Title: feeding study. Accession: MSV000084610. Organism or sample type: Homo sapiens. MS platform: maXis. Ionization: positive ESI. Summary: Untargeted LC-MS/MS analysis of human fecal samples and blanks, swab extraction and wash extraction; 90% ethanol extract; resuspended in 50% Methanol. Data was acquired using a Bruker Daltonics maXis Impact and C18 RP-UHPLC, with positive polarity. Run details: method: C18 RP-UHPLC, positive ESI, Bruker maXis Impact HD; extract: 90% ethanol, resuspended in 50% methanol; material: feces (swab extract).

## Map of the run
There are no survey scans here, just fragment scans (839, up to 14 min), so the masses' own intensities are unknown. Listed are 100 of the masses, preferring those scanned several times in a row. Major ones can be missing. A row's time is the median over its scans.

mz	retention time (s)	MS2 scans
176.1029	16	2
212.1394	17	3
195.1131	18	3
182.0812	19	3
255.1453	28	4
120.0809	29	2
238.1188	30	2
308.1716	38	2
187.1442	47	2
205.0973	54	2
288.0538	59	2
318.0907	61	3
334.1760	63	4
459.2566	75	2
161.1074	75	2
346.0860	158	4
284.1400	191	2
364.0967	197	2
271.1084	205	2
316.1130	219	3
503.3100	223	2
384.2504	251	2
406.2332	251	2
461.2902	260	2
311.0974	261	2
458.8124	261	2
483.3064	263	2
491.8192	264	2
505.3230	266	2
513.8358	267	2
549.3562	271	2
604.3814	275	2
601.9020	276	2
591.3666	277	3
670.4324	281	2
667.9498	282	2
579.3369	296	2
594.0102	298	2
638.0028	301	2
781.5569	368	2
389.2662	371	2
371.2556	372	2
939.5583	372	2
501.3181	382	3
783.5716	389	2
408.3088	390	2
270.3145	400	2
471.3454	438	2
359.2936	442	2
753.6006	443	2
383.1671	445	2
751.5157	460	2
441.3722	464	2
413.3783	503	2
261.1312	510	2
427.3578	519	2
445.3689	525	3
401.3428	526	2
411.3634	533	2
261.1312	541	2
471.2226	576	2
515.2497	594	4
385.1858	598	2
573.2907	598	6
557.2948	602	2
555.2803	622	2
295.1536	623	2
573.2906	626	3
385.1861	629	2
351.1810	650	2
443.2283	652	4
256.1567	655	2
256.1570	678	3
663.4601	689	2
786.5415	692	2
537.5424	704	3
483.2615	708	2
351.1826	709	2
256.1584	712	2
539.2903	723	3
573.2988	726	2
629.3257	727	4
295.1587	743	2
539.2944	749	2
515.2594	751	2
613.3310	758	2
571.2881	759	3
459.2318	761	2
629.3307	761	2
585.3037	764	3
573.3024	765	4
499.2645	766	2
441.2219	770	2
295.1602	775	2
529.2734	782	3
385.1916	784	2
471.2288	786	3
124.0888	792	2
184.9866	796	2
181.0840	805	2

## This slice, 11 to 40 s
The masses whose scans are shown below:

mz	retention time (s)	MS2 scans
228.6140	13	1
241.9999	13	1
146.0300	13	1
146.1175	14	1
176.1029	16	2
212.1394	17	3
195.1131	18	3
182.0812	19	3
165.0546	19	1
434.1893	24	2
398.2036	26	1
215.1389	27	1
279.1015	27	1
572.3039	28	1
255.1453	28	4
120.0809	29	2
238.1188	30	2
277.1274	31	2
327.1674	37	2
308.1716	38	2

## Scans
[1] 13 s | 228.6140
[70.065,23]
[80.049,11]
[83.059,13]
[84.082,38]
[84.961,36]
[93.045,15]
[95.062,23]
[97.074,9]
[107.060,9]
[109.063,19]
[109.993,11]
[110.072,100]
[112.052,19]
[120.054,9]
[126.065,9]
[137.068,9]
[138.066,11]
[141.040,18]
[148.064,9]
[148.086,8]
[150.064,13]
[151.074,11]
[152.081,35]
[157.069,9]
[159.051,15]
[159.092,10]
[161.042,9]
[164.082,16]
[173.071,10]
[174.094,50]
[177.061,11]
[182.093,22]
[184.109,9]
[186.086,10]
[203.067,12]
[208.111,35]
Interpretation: No formula scored well. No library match.

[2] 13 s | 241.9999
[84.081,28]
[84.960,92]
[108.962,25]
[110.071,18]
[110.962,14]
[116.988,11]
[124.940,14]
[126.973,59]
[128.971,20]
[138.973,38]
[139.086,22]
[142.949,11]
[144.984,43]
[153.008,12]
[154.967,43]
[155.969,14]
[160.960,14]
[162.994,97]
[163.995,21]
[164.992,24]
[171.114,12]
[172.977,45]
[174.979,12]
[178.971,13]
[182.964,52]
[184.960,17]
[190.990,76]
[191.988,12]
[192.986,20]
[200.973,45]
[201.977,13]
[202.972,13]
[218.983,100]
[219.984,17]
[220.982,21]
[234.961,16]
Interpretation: Reads as inorganic or metal-containing ion.

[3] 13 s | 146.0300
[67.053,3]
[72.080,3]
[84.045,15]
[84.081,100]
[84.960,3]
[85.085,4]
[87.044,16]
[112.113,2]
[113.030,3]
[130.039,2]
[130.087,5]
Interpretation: No formula scored well. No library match.

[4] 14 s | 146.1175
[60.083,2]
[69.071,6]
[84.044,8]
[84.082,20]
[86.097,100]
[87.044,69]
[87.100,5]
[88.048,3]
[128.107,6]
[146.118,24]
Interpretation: Composition C7H16NO2+; not identified further.
Annotated peaks: 69.071 C5H9+ loss of C2H7NO2; 84.044 C4H6NO+; 84.082 C5H10N+ loss of C2H6O2; 86.097 C5H12N+ loss of C2H4O2; 87.044 C4H7O2+ loss of C3H9N; 128.107 C7H14NO+ loss of H2O; 146.118 C7H16NO2+ (precursor)

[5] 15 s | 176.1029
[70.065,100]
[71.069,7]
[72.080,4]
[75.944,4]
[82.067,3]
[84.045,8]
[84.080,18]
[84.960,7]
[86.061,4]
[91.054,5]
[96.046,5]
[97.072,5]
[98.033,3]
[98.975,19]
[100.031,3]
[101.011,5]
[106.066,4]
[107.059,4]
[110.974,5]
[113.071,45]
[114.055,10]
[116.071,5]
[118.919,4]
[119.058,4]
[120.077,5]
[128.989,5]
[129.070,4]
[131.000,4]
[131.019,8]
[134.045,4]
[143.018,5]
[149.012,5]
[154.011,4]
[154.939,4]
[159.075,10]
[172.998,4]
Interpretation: Ion C6H14N3O3+, likely [M+H]+ of C6H13N3O3; structure open. Likely class: Carboxylic acids and derivatives.
Annotated peaks: 70.065 C4H8N+; 84.045 C4H6NO+ loss of C2H8N2O2; 84.080 C5H10N+ loss of CH4N2O3; 86.061 C4H8NO+ loss of C2H6N2O2; 96.046 C5H6NO+; 113.071 C5H9N2O+ loss of CH5NO2; 114.055 C5H8NO2+ loss of CH6N2O; 116.071 C5H10NO2+ loss of CH4N2O; 120.077 C3H10N3O2+ loss of C3H4O; 159.075 C6H11N2O3+ loss of NH3
Possible structures for C6H13N3O3 [M+H]+ (probability): Citrulline, NC(=O)NCCCC(N)C(=O)O, p=0.38; something else, p=0.62

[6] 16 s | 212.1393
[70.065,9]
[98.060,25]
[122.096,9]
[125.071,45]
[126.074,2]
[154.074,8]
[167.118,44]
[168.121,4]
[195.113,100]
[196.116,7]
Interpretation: Composition C10H18N3O2+; not identified further. Likely class: Carboxylic acids and derivatives.
Annotated peaks: 70.065 C4H8N+; 98.060 C5H8NO+; 122.096 C8H12N+ loss of C2H6N2O2; 125.071 C6H9N2O+ loss of C4H9NO; 167.118 C9H15N2O+ loss of CH3NO; 195.113 C10H15N2O2+ loss of NH3
Possible structures (probability): NCCCC1NC(=O)C2CCCN2C1=O as [M+H]+, p=0.21; 3,6-bis(prop-2-enyl)piperazine-2,5-dione, C=CCC1NC(=O)C(CC=C)NC1=O as [M+NH4]+, p=0.06; C=CCC1NC(=O)C2CCCN2C1=O as [M+NH4]+, p=0.05; O=C1C2CCCN2C(=O)C2CCCN12 as [M+NH4]+, p=0.03; something else, p=0.65

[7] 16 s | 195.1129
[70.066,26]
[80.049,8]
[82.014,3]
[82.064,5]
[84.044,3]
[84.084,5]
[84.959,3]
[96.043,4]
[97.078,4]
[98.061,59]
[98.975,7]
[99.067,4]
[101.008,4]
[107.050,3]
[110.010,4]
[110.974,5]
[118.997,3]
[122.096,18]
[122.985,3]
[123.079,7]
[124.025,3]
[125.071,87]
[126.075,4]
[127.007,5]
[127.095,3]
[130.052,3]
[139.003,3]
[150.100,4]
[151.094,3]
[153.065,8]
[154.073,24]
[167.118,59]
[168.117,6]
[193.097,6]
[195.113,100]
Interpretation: Composition C10H15N2O2+; not identified further. Likely class: Carboxylic acids and derivatives.
Annotated peaks: 70.066 C4H8N+; 80.049 C5H6N+; 82.064 C5H8N+; 96.043 C5H6NO+ loss of C5H9NO; 98.061 C5H8NO+ loss of C5H7NO; 122.096 C8H12N+ loss of C2H3NO2; 123.079 C8H11O+ loss of C2H4N2O; 125.071 C6H9N2O+ loss of C4H6O; 153.065 C7H9N2O2+ loss of C3H6; 167.118 C9H15N2O+ loss of CO; 195.113 C10H15N2O2+ (precursor)

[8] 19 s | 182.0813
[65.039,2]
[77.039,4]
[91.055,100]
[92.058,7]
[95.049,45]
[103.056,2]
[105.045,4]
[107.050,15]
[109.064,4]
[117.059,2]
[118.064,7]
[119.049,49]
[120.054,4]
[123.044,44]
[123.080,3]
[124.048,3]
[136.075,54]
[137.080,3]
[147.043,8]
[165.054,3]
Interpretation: C9H11NO3, seen as [M+H]+. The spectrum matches Tyrosine, NC(Cc1ccc(O)cc1)C(=O)O (MSI level 2). (Carboxylic acids and derivatives).
Annotated peaks: 65.039 C5H5+; 77.039 C6H5+ phenyl; 91.055 C7H7+ benzyl/tropylium; 95.049 C6H7O+ (piece *c1ccc(O)cc1); 103.056 C8H7+ loss of CH5NO3; 107.050 C7H7O+ hydroxybenzyl; 109.064 C7H9O+ (piece *Cc1ccc(O)cc1); 118.064 C8H8N+ loss of CH2O2 + H2O; 119.049 C8H7O+ loss of CH5NO2; 123.044 C7H7O2+ loss of C2H5NO; 136.075 C8H10NO+ tyrosine immonium; 147.043 C9H7O2+ loss of H2O + NH3; 165.054 C9H9O3+ loss of NH3

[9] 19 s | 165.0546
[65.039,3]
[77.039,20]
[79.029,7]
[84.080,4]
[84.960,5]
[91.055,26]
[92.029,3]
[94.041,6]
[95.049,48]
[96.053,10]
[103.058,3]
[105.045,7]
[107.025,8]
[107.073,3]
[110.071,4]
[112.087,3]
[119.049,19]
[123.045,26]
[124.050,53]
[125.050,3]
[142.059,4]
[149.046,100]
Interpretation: Appears at about the same time as scan 8, and together they fit one molecule, C9H11NO3, as [M+H]+ there and [M+H-NH3]+ here. The ion is then C9H9O3+.
Annotated peaks: 77.039 C6H5+ loss of C3H4O3; 91.055 C7H7+ loss of C2H2O3; 95.049 C6H7O+ loss of C3H2O2; 119.049 C8H7O+ loss of CH2O2; 123.045 C7H7O2+ loss of C2H2O

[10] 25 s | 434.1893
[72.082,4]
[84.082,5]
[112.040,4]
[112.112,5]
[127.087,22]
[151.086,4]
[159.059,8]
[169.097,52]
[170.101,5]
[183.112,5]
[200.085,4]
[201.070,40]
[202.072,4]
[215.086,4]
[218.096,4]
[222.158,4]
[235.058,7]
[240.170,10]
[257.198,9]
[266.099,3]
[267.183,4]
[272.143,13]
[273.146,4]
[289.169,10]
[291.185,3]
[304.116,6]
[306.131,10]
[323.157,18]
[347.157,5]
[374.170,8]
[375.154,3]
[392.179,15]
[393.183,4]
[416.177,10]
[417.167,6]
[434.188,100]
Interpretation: Ion C17H32N5O4S2+, likely [M+H]+ of C17H31N5O4S2; structure open. Likely class: Carboxylic acids and derivatives.
Annotated peaks: 72.082 C4H10N+; 84.082 C5H10N+; 112.040 C5H6NO2+; 112.112 C7H14N+; 127.087 C6H11N2O+; 151.086 C8H11N2O+; 159.059 C6H11N2OS+; 169.097 C8H13N2O2+; 183.112 C9H15N2O2+; 200.085 C8H14N3OS+; 240.170 C12H22N3O2+; 257.198 C12H25N4O2+; 272.143 C12H22N3O2S+; 291.185 C12H27N4O2S+; 304.116 C12H22N3O2S2+; 306.131 C12H24N3O2S2+; 347.157 C14H27N4O2S2+ loss of C3H5NO2; 374.170 C15H28N5O2S2+ loss of C2H4O2; 375.154 C15H27N4O3S2+ loss of C2H5NO; 392.179 C15H30N5O3S2+ loss of C2H2O; 416.177 C17H30N5O3S2+ loss of H2O; 417.167 C17H29N4O4S2+ loss of NH3; 434.188 C17H32N5O4S2+ (precursor)

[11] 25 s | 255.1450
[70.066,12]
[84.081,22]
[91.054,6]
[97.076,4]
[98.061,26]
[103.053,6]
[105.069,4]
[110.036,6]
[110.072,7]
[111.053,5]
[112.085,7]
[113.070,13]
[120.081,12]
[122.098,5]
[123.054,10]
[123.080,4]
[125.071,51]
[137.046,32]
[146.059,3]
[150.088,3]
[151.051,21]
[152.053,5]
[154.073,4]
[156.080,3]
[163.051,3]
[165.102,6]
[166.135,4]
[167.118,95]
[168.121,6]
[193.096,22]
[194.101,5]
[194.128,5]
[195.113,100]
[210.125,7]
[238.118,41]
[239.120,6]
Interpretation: Composition C11H19N4O3+; not identified further.
Annotated peaks: 70.066 C4H8N+; 84.081 C5H10N+; 91.054 C7H7+; 97.076 C5H9N2+; 98.061 C5H8NO+; 103.053 C8H7+; 105.069 C8H9+; 110.072 C5H8N3+; 111.053 C5H7N2O+; 112.085 C5H10N3+; 113.070 C5H9N2O+; 120.081 C8H10N+; 122.098 C8H12N+; 123.054 C6H7N2O+; 123.080 C8H11O+; 125.071 C6H9N2O+; 137.046 C5H5N4O+; 151.051 C7H7N2O2+; 165.102 C9H13N2O+ loss of C2H6N2O2; 167.118 C9H15N2O+ loss of C2H4N2O2; 193.096 C10H13N2O2+ loss of CH6N2O; 194.128 C10H16N3O+ loss of CH3NO2; 195.113 C10H15N2O2+ loss of CH4N2O; 210.125 C10H16N3O2+ loss of CH3NO; 238.118 C11H16N3O3+ loss of NH3
Possible structures for C11H18N4O3 [M+H]+ (probability): NC(O)=NCCCC1NC(=O)C2CCCN2C1=O (in silico), p=0.12; something else, p=0.88

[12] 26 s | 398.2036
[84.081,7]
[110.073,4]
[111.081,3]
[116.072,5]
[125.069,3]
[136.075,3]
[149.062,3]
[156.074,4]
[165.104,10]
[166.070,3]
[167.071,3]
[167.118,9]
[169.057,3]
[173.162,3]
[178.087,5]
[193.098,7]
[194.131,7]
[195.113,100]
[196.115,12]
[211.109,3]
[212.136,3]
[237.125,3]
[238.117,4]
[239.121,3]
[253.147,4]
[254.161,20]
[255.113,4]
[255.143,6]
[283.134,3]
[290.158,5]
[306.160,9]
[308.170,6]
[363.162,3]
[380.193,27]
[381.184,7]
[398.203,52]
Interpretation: Precursor loses H2O to 380.193. Small ions: 84.081 C5H10N+. No formula scored well. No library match.

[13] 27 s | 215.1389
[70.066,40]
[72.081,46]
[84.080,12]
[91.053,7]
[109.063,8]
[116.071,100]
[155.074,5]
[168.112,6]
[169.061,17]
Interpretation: [M+H]+ of Valylproline (C10H18N2O3); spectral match. O=C(C(N)C(C)C)N1CCCC1C(=O)O. Belongs to Organic acids and derivatives > Carboxylic acids and derivatives.
Annotated peaks: 70.066 C4H8N+ pyrrolinium (proline/pyrrolidine immonium); 72.081 C4H10N+ valine immonium; 84.080 C5H10N+; 116.071 C5H10NO2+ (piece *N1CCCC1C(=O)O)

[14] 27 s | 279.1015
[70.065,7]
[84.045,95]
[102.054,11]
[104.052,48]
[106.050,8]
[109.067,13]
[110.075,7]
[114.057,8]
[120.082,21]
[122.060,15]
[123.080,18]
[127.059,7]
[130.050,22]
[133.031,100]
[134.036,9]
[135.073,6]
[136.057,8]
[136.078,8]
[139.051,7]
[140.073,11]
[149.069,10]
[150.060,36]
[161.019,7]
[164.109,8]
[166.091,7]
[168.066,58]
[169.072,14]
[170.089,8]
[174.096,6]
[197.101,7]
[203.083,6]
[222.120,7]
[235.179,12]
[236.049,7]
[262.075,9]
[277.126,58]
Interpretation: [M+H]+ of C10H18N2O5S, probably gamma-Glutamylmethionine, CSCCC(NC(=O)CCC(N)C(=O)O)C(=O)O. Likely class: Carboxylic acids and derivatives.
Annotated peaks: 70.065 C4H8N+; 84.045 C4H6NO+; 102.054 C4H8NO2+ (piece *CCC(N)C(=O)O); 104.052 C4H10NS+; 106.050 C3H8NO3+; 120.082 C8H10N+; 122.060 C7H8NO+; 123.080 C8H11O+; 127.059 C7H11S+; 130.050 C5H8NO3+ (piece *C(=O)CCC(N)C(=O)O); 133.031 C5H9O2S+ (piece *C(CCSC)C(=O)O); 136.078 C5H14NOS+; 139.051 C6H7N2O2+; 161.019 C4H5N2O5+; 164.109 C7H18NOS+; 166.091 C6H16NO2S+; 168.066 C8H10NO3+; 174.096 C8H16NOS+; 203.083 C8H15N2O2S+ loss of C2H4O3; 262.075 C10H16NO5S+ loss of NH3
Possible structures for C10H18N2O5S [M+H]+ (probability): gamma-Glutamylmethionine, CSCCC(NC(=O)CCC(N)C(=O)O)C(=O)O, p=0.72; something else, p=0.28

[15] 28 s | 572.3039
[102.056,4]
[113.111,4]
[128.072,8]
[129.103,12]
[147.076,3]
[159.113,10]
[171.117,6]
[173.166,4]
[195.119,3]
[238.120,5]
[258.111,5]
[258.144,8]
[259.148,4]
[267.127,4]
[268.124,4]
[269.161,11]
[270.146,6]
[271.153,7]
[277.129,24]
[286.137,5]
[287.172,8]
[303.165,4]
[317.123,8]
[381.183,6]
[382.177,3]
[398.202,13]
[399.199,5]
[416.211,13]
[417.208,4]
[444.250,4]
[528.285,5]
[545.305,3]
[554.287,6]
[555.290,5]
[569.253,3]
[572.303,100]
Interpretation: Small ions: 102.056 C4H8NO2+. No formula scored well. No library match.

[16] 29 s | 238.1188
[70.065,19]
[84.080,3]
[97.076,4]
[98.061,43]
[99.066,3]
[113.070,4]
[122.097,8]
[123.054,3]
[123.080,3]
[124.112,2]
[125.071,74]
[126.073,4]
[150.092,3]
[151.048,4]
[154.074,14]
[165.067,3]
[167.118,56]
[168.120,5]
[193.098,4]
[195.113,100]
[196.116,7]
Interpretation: Ion formula probably C11H16N3O3+.
Annotated peaks: 70.065 C4H8N+; 98.061 C5H8NO+; 122.097 C8H12N+; 125.071 C6H9N2O+; 167.118 C9H15N2O+ loss of C2HNO2; 195.113 C10H15N2O2+ loss of HNCO

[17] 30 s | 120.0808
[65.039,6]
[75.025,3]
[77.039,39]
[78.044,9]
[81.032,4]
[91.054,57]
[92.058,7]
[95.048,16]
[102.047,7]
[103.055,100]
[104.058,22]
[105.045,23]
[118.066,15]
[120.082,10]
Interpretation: Composition C8H10N+; not identified further. Possibly formed in the source.
Annotated peaks: 65.039 C5H5+ loss of C3H5N; 77.039 C6H5+ loss of C2H5N; 91.054 C7H7+ loss of CH3N; 103.055 C8H7+ loss of NH3; 120.082 C8H10N+ (precursor)

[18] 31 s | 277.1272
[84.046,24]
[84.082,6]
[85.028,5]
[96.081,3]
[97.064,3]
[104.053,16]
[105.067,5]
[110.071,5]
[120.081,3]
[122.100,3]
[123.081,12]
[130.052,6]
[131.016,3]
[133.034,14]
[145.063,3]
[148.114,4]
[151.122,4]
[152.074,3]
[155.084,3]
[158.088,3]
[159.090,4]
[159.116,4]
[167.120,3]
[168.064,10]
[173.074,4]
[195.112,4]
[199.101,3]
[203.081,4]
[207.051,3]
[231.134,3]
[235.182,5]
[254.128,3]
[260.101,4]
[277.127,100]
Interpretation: Precursor loses NH3 to 260.101, C6H12O6 to 97.064. Small ions: 96.081 C6H10N+, 84.082 C5H10N+, 84.046 C4H6NO+. No formula scored well. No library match.

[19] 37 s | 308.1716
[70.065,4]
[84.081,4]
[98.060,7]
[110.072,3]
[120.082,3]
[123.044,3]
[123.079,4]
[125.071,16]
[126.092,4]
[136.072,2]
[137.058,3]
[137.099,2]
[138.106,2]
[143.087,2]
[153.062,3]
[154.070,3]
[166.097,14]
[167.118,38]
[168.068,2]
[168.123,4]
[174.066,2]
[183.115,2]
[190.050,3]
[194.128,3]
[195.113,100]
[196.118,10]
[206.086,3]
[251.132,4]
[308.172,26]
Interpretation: Ion C14H22N5O3+, likely [M+H]+ of C14H21N5O3; structure open.
Annotated peaks: 98.060 C5H8NO+; 125.071 C6H9N2O+; 126.092 C7H12NO+; 166.097 C8H12N3O+; 167.118 C9H15N2O+; 195.113 C10H15N2O2+; 308.172 C14H22N5O3+ (precursor)

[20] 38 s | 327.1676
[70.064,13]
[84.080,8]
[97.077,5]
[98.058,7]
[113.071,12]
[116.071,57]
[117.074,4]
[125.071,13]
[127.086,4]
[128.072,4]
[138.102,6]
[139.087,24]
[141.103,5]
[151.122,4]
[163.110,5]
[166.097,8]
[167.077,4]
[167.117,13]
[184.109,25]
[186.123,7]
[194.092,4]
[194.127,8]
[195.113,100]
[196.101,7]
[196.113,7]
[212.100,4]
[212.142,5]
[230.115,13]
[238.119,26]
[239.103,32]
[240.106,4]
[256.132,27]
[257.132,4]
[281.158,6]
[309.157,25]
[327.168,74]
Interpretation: Ion C14H23N4O5+, likely [M+H]+ of C14H22N4O5; structure open.
Annotated peaks: 70.064 C4H8N+; 84.080 C5H10N+; 97.077 C5H9N2+; 113.071 C5H9N2O+; 116.071 C5H10NO2+; 125.071 C6H9N2O+; 138.102 C7H12N3+; 139.087 C7H11N2O+; 141.103 C7H13N2O+; 151.122 C9H15N2+; 166.097 C8H12N3O+; 167.117 C9H15N2O+; 184.109 C8H14N3O2+; 186.123 C8H16N3O2+; 194.127 C10H16N3O+; 195.113 C10H15N2O2+; 230.115 C9H16N3O4+ loss of C5H7NO; 238.119 C11H16N3O3+ loss of C3H7NO2; 239.103 C11H15N2O4+ loss of C3H8N2O; 281.158 C13H21N4O3+ loss of CH2O2; 309.157 C14H21N4O4+ loss of H2O; 327.168 C14H23N4O5+ (precursor)
Possible structures for C14H22N4O5 [M+H]+ (probability): Pro-Asn-Pro, NC(=O)CC(NC(=O)C1CCCN1)C(=O)N1CCCC1C(=O)O, p=0.05; Asn-Pro-Pro, NC(=O)CC(N)C(=O)N1CCCC1C(=O)N1CCCC1C(=O)O, p=0.05; something else, p=0.90

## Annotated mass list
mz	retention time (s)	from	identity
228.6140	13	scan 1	unknown
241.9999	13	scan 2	probably an inorganic or metal-containing ion
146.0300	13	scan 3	unknown
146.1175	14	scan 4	C7H16NO2+
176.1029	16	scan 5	probably C6H13N3O3 [M+H]+
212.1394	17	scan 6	C10H18N3O2+
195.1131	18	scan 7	C10H15N2O2+
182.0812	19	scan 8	putatively Tyrosine, C9H11NO3 [M+H]+
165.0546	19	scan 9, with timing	probably [M+H-NH3]+ of the molecule that gives 182.0812 (putatively Tyrosine)
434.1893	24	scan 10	probably C17H31N5O4S2 [M+H]+
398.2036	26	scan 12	unknown
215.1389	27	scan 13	putatively Valylproline, C10H18N2O3 [M+H]+
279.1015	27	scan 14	likely gamma-Glutamylmethionine, C10H18N2O5S [M+H]+
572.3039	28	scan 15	unknown
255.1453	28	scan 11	C11H19N4O3+
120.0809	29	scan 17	C8H10N+
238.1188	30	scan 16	tentatively C11H16N3O3+
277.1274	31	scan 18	unknown
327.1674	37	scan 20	probably C14H22N4O5 [M+H]+
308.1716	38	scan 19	probably C14H21N5O3 [M+H]+

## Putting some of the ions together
- At 19 s, 2 masses probably come from one molecule, putatively Tyrosine (C9H11NO3): 182.0812 [M+H]+ and 165.0546 [M+H-NH3]+.